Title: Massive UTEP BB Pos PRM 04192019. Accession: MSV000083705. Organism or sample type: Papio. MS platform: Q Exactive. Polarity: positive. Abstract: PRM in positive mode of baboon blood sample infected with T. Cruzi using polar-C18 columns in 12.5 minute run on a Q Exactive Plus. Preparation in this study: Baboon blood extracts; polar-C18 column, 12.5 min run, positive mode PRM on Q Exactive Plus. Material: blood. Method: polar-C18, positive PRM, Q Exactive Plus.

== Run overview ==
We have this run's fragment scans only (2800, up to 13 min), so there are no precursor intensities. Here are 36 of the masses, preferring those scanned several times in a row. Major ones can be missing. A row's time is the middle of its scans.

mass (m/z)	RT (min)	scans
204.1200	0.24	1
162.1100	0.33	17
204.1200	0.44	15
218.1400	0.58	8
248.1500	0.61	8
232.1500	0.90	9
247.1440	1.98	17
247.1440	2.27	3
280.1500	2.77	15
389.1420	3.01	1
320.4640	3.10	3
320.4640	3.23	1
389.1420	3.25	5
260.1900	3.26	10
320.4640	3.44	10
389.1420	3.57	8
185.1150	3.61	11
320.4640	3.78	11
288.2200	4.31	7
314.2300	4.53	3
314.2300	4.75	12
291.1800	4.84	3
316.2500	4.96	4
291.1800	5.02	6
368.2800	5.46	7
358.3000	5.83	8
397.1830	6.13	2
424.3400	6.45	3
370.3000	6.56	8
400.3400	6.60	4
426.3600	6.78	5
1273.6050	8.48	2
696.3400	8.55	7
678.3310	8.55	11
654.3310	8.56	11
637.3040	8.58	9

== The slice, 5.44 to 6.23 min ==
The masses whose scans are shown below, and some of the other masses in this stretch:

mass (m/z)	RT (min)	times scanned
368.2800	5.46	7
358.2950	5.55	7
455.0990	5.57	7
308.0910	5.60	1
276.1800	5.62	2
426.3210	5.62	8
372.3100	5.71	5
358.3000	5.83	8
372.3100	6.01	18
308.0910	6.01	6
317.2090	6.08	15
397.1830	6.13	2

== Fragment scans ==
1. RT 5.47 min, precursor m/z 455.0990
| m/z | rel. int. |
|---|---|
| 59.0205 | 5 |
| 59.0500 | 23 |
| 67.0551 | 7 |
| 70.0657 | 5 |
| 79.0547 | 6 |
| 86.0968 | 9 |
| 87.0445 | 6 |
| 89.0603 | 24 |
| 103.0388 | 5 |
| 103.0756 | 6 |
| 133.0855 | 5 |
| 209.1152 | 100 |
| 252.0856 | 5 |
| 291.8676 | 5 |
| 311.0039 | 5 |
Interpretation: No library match. Formula: undetermined. Small ions: 103.0388 C4H7O3+, 89.0603 C4H9O2+, 87.0445 C4H7O2+, 86.0968 C5H12N+, 79.0547 C6H7+, 67.0551 C5H7+, 59.0500 C3H7O+.

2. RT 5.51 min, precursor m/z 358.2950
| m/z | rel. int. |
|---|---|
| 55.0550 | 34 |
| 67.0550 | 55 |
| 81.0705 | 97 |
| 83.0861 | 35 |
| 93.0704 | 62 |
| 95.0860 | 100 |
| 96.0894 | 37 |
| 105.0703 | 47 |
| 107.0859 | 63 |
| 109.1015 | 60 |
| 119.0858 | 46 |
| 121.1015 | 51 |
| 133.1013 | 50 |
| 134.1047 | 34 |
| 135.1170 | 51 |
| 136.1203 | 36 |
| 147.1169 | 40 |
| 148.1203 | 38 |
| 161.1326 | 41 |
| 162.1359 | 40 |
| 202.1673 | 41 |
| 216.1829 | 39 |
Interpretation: Tentative composition C20H40NO4+. This scan alone may not settle the call.
Assigned peaks:
  161.1326 = C12H17+
  147.1169 = C11H15+
  135.1170 = C10H15+
  133.1013 = C10H13+
  121.1015 = C9H13+
  119.0858 = C9H11+
  109.1015 = C8H13+
  107.0859 = C8H11+
  105.0703 = C8H9+
  95.0860 = C7H11+
  93.0704 = C7H9+
  83.0861 = C6H11+
  81.0705 = C6H9+
  67.0550 = C5H7+
  55.0550 = C4H7+

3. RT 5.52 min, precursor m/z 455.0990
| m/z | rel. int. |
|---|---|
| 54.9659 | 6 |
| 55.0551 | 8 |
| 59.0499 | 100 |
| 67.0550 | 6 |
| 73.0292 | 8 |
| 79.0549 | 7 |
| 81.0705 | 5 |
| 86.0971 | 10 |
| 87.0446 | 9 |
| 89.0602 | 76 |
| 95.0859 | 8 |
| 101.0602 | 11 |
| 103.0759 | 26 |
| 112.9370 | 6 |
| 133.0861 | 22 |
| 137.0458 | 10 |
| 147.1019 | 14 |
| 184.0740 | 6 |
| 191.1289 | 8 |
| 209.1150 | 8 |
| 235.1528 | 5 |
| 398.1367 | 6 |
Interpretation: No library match. Formula: undetermined. Small ions: 95.0859 C7H11+, 89.0602 C4H9O2+, 87.0446 C4H7O2+, 86.0971 C5H12N+, 79.0549 C6H7+, 73.0292 C3H5O2+, 67.0550 C5H7+, 59.0499 C3H7O+, 55.0551 C4H7+.

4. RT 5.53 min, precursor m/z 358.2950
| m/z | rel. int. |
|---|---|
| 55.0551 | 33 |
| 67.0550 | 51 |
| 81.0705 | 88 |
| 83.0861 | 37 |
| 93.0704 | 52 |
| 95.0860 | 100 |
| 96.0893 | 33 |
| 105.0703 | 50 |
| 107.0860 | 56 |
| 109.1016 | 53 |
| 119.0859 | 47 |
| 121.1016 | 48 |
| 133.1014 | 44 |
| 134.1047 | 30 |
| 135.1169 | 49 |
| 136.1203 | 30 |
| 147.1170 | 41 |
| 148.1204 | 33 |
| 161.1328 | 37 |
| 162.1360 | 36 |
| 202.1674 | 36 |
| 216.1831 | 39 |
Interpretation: Tentative composition C20H40NO4+. This scan alone may not settle the call.
Assigned peaks:
  161.1328 = C12H17+
  147.1170 = C11H15+
  135.1169 = C10H15+
  133.1014 = C10H13+
  121.1016 = C9H13+
  119.0859 = C9H11+
  109.1016 = C8H13+
  107.0860 = C8H11+
  105.0703 = C8H9+
  95.0860 = C7H11+
  93.0704 = C7H9+
  83.0861 = C6H11+
  81.0705 = C6H9+
  67.0550 = C5H7+
  55.0551 = C4H7+

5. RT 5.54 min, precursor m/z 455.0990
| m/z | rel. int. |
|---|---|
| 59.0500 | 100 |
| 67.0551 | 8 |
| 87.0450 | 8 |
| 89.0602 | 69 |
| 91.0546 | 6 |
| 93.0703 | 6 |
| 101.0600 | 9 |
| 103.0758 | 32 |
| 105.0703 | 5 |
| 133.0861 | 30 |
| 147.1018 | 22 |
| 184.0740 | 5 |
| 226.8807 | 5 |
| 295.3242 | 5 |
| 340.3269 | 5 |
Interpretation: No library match. Tentative formulas, best first: C23H19O10+ 0.39; C20H23O10S+ 0.10. Small ions: 105.0703 C8H9+, 93.0703 C7H9+, 91.0546 C7H7+, 89.0602 C4H9O2+, 87.0450 C4H7O2+, 67.0551 C5H7+, 59.0500 C3H7O+.

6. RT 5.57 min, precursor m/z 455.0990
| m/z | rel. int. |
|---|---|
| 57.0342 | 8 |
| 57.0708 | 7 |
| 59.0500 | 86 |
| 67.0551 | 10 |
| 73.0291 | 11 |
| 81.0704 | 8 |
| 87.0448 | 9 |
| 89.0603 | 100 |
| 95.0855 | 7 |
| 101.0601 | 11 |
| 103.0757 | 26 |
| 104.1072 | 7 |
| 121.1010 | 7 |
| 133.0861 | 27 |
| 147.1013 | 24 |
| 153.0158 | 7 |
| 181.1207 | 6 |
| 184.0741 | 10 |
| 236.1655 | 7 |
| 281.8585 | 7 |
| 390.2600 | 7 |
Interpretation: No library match. Formula: undetermined. Small ions: 104.1072 C5H14NO+, 89.0603 C4H9O2+, 87.0448 C4H7O2+, 81.0704 C6H9+, 73.0291 C3H5O2+, 67.0551 C5H7+, 59.0500 C3H7O+, 57.0708 C4H9+, 57.0342 C3H5O+.

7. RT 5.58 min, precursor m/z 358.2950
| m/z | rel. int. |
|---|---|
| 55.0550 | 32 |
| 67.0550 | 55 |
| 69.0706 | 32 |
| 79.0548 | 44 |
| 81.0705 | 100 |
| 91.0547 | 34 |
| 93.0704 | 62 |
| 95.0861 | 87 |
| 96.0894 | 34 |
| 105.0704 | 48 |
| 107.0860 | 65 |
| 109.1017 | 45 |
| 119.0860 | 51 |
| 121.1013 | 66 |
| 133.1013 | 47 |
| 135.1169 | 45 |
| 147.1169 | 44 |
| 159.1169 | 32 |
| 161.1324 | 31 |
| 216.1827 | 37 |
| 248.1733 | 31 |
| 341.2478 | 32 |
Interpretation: Tentative composition C20H40NO4+. This scan alone may not settle the call.
Assigned peaks:
  161.1324 = C12H17+
  159.1169 = C12H15+
  147.1169 = C11H15+
  135.1169 = C10H15+
  133.1013 = C10H13+
  121.1013 = C9H13+
  119.0860 = C9H11+
  109.1017 = C8H13+
  107.0860 = C8H11+
  105.0704 = C8H9+
  95.0861 = C7H11+
  93.0704 = C7H9+
  91.0547 = C7H7+
  81.0705 = C6H9+
  79.0548 = C6H7+
  69.0706 = C5H9+
  67.0550 = C5H7+
  55.0550 = C4H7+

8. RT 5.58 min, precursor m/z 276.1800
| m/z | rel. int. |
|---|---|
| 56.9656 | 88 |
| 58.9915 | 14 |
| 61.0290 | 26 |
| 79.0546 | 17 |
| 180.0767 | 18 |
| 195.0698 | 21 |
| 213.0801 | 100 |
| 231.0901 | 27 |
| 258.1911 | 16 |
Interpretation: Tentative composition C13H26NO5+. This scan alone may not settle the call.

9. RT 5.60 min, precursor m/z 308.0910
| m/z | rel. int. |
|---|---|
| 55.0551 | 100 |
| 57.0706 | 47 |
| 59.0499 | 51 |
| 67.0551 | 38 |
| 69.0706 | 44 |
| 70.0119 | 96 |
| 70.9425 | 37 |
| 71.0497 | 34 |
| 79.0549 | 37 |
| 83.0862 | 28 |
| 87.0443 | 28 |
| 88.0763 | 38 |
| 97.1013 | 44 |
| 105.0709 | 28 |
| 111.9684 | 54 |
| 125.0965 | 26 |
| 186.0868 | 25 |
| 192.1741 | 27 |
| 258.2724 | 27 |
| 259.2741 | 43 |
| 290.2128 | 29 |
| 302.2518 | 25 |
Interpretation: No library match. Formula: undetermined. Small ions: 105.0709 C8H9+, 97.1013 C7H13+, 88.0763 C4H10NO+, 87.0443 C4H7O2+, 83.0862 C6H11+, 79.0549 C6H7+, 69.0706 C5H9+, 67.0551 C5H7+, 59.0499 C3H7O+, 57.0706 C4H9+, 55.0551 C4H7+.

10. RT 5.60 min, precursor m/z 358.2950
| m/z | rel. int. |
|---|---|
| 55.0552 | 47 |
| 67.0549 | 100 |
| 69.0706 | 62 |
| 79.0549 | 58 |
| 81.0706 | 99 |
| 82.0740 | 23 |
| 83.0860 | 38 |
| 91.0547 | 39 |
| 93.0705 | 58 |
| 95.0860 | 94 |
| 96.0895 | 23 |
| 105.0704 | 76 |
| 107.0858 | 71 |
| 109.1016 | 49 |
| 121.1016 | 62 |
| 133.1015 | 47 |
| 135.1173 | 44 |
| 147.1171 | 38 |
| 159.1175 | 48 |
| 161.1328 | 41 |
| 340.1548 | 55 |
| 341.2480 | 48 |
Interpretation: Tentative composition C20H40NO4+. Class: Fatty Acyls. This scan alone may not settle the call.
Assigned peaks:
  161.1328 = C12H17+
  159.1175 = C12H15+
  147.1171 = C11H15+
  135.1173 = C10H15+
  133.1015 = C10H13+
  121.1016 = C9H13+
  109.1016 = C8H13+
  107.0858 = C8H11+
  105.0704 = C8H9+
  95.0860 = C7H11+
  93.0705 = C7H9+
  91.0547 = C7H7+
  83.0860 = C6H11+
  81.0706 = C6H9+
  79.0549 = C6H7+
  69.0706 = C5H9+
  67.0549 = C5H7+
  55.0552 = C4H7+

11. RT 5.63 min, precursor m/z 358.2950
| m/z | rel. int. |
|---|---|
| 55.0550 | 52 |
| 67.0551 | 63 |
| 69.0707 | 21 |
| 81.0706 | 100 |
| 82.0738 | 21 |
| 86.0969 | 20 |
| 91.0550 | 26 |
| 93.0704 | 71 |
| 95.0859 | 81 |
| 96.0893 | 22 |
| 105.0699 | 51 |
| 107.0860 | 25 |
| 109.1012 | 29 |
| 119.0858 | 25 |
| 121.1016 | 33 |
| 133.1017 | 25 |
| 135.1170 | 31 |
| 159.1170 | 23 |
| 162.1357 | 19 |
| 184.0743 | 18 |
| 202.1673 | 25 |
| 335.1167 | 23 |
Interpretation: Tentative composition C20H40NO4+. This scan alone may not settle the call.
Assigned peaks:
  159.1170 = C12H15+
  135.1170 = C10H15+
  133.1017 = C10H13+
  121.1016 = C9H13+
  119.0858 = C9H11+
  109.1012 = C8H13+
  107.0860 = C8H11+
  105.0699 = C8H9+
  95.0859 = C7H11+
  93.0704 = C7H9+
  91.0550 = C7H7+
  86.0969 = C5H12N+
  81.0706 = C6H9+
  69.0707 = C5H9+
  67.0551 = C5H7+
  55.0550 = C4H7+

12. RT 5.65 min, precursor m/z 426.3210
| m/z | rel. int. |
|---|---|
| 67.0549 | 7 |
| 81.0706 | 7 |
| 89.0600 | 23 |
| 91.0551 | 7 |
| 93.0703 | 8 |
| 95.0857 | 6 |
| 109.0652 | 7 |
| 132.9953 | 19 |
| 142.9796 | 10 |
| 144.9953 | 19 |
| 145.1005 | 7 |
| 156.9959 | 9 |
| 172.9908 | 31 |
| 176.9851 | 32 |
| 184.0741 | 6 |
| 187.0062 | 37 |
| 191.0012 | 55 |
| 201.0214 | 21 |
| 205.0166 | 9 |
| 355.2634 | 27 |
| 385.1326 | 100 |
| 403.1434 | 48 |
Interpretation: The ion is C24H44NO5+. This scan alone may not settle the call. Much of the strong signal is not assigned to this ion.

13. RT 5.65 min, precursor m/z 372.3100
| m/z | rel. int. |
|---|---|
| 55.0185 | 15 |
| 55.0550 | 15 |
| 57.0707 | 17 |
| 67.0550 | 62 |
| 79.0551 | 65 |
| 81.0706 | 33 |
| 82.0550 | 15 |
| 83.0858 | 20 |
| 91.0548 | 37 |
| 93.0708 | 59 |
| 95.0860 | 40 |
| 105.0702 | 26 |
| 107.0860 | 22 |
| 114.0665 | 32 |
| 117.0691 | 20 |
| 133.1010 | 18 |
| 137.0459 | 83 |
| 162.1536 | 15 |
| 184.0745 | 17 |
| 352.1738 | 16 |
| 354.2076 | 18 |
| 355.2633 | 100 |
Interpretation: The ion is C21H42NO4+. This scan alone may not settle the call.
Assigned peaks:
  133.1010 = C10H13+
  117.0691 = C9H9+
  107.0860 = C8H11+
  105.0702 = C8H9+
  95.0860 = C7H11+
  93.0708 = C7H9+
  91.0548 = C7H7+
  83.0858 = C6H11+
  81.0706 = C6H9+
  79.0551 = C6H7+
  67.0550 = C5H7+
  57.0707 = C4H9+
  55.0550 = C4H7+
  55.0185 = C3H3O+

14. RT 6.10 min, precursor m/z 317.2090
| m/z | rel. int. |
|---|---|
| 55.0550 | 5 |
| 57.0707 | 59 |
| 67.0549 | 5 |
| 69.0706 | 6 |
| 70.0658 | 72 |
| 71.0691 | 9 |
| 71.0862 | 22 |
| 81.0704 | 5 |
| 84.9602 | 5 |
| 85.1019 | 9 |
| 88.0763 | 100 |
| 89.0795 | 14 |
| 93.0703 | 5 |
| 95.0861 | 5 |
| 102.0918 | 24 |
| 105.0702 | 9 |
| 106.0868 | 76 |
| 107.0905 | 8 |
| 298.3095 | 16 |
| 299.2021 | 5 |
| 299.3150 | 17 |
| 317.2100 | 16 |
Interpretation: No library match. Tentative formulas, best first: C15H29N2O5+ 0.47. Small ions: 106.0868 C4H12NO2+, 105.0702 C8H9+, 95.0861 C7H11+, 88.0763 C4H10NO+, 85.1019 C6H13+, 81.0704 C6H9+, 71.0862 C5H11+, 70.0658 C4H8N+, 69.0706 C5H9+, 67.0549 C5H7+, 57.0707 C4H9+, 55.0550 C4H7+.

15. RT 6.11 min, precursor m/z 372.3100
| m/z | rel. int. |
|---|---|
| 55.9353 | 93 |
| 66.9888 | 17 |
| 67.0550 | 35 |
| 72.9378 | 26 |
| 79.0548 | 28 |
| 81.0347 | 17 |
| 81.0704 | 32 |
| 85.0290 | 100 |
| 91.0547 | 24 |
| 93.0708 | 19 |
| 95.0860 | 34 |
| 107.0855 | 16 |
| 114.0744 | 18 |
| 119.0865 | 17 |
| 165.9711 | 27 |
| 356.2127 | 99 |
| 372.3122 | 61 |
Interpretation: Tentative composition C21H42NO4+. Class: Fatty Acyls.
Assigned peaks:
  372.3122 = precursor
  119.0865 = C9H11+
  107.0855 = C8H11+
  95.0860 = C7H11+
  93.0708 = C7H9+
  91.0547 = C7H7+
  85.0290 = C4H5O2+
  81.0704 = C6H9+
  81.0347 = C5H5O+
  79.0548 = C6H7+
  67.0550 = C5H7+

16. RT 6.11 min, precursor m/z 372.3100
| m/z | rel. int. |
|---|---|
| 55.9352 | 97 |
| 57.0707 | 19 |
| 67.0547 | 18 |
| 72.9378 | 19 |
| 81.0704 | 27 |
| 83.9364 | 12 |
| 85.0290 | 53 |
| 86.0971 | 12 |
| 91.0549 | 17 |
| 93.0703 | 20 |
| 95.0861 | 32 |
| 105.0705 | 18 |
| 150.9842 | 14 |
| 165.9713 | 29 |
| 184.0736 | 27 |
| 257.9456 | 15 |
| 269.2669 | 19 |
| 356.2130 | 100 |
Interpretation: Tentative composition C21H42NO4+.

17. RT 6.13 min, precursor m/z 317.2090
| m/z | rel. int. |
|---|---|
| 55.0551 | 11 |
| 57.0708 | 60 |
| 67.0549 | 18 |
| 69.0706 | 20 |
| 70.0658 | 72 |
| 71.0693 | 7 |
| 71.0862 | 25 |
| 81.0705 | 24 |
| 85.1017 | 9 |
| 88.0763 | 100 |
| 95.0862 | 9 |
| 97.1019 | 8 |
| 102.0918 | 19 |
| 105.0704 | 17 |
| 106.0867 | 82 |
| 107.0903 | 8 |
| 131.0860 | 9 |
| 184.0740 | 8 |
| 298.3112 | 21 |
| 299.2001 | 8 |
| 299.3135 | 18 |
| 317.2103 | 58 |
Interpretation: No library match. Tentative formulas, best first: C15H29N2O5+ 0.50. Top candidate: [M+H]+ of C15H28N2O5. Under C15H29N2O5+: fragment formulas: 131.0860 C10H11+, 106.0867 C4H12NO2+, 105.0704 C8H9+, 102.0918 C5H12NO+, 97.1019 C7H13+, 95.0862 C7H11+, 88.0763 C4H10NO+, 85.1017 C6H13+, 81.0705 C6H9+, 71.0862 C5H11+, 70.0658 C4H8N+, 69.0706 C5H9+, 67.0549 C5H7+, 57.0708 C4H9+, 55.0551 C4H7+.

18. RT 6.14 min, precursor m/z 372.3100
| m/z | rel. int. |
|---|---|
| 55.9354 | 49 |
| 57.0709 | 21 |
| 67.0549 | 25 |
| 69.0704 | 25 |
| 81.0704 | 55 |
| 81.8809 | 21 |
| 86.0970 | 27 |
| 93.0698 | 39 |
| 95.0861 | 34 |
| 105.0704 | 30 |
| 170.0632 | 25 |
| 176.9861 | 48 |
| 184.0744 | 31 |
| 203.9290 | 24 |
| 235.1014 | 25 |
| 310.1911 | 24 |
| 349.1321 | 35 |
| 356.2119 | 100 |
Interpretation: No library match. Formula: undetermined. Small ions: 105.0704 C8H9+, 95.0861 C7H11+, 86.0970 C5H12N+, 81.0704 C6H9+, 69.0704 C5H9+, 67.0549 C5H7+, 57.0709 C4H9+.

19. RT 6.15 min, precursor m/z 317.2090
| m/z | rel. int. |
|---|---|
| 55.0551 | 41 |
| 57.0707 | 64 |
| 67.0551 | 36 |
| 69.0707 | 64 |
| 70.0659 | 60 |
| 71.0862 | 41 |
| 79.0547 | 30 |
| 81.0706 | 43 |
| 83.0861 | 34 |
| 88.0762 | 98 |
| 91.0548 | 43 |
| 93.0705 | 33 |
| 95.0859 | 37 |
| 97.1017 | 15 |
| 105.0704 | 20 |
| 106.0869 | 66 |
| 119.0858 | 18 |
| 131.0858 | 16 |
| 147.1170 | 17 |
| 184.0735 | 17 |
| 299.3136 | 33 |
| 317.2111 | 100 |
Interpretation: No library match. Tentative formulas, best first: C15H29N2O5+ 0.52. Top candidate: [M+H]+ of C15H28N2O5. Under C15H29N2O5+: peaks explained: 147.1170 C11H15+, 131.0858 C10H11+, 119.0858 C9H11+, 106.0869 C4H12NO2+, 105.0704 C8H9+, 97.1017 C7H13+, 95.0859 C7H11+, 93.0705 C7H9+, 91.0548 C7H7+, 88.0762 C4H10NO+, 83.0861 C6H11+, 81.0706 C6H9+, 79.0547 C6H7+, 71.0862 C5H11+, 70.0659 C4H8N+, 69.0707 C5H9+, 67.0551 C5H7+, 57.0707 C4H9+, 55.0551 C4H7+.

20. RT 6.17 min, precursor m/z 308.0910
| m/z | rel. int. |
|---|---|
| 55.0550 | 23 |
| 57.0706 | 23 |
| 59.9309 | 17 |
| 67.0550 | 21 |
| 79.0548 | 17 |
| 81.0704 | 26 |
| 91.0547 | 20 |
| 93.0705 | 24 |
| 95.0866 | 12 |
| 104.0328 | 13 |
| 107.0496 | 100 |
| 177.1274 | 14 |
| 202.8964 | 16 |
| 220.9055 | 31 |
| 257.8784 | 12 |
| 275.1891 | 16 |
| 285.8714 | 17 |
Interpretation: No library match. Formula: undetermined. Small ions: 95.0866 C7H11+, 93.0705 C7H9+, 91.0547 C7H7+, 81.0704 C6H9+, 79.0548 C6H7+, 67.0550 C5H7+, 57.0706 C4H9+, 55.0550 C4H7+.

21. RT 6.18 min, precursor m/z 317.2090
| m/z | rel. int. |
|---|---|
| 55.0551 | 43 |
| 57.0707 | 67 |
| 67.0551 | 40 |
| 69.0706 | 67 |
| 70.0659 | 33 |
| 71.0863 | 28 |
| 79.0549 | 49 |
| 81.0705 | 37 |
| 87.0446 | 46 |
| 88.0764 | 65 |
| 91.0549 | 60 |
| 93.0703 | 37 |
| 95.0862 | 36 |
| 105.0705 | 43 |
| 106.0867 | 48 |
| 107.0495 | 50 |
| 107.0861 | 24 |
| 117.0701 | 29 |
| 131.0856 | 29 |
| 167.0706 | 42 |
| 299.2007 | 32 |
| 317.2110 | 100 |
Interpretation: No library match. Tentative formulas, best first: C15H29N2O5+ 0.17. Neutral losses: H2O to 299.2007. Small ions: 117.0701 C9H9+, 107.0861 C8H11+, 106.0867 C4H12NO2+, 105.0705 C8H9+, 95.0862 C7H11+, 93.0703 C7H9+, 91.0549 C7H7+, 88.0764 C4H10NO+, 87.0446 C4H7O2+, 81.0705 C6H9+, 79.0549 C6H7+, 71.0863 C5H11+, 70.0659 C4H8N+, 69.0706 C5H9+, 67.0551 C5H7+, 57.0707 C4H9+, 55.0551 C4H7+.

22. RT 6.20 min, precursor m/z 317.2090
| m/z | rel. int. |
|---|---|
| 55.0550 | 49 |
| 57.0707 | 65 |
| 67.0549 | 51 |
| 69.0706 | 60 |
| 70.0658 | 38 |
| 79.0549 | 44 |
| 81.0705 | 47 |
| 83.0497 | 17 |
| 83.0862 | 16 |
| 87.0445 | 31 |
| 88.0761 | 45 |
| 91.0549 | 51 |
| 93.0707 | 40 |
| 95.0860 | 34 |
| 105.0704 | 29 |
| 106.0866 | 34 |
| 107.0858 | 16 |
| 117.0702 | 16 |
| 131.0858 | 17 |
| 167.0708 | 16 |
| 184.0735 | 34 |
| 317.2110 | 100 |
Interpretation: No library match. Tentative formulas, best first: C15H29N2O5+ 0.53. Top candidate: [M+H]+ of C15H28N2O5. Under C15H29N2O5+: assigned ions: 167.0708 C9H11O3+, 131.0858 C10H11+, 117.0702 C9H9+, 107.0858 C8H11+, 106.0866 C4H12NO2+, 105.0704 C8H9+, 95.0860 C7H11+, 93.0707 C7H9+, 91.0549 C7H7+, 88.0761 C4H10NO+, 87.0445 C4H7O2+, 83.0862 C6H11+, 83.0497 C5H7O+, 81.0705 C6H9+, 79.0549 C6H7+, 70.0658 C4H8N+, 69.0706 C5H9+, 67.0549 C5H7+, 57.0707 C4H9+, 55.0550 C4H7+.

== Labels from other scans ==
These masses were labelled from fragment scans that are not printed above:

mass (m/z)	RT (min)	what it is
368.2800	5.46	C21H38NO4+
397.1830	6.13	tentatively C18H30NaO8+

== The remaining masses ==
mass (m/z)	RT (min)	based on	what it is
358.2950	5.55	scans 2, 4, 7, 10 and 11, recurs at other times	tentatively C20H40NO4+ (perhaps background, or a peak's tail)
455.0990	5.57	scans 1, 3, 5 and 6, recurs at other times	unassigned (perhaps background, or a peak's tail)
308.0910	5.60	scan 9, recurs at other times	unassigned (perhaps background, or a peak's tail)
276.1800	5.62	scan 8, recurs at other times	tentatively C13H26NO5+ (perhaps background, or a peak's tail)
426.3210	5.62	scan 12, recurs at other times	probably C24H44NO5+ (the spectrum may be mixed) (perhaps background, or a peak's tail)
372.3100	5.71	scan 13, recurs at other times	probably C21H42NO4+ (perhaps background, or a peak's tail)
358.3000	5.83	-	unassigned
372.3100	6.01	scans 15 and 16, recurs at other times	tentatively C21H42NO4+ (perhaps background, or a peak's tail)
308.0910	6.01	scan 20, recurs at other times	unassigned (perhaps background, or a peak's tail)
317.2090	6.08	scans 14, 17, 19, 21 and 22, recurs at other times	unassigned (perhaps background, or a peak's tail)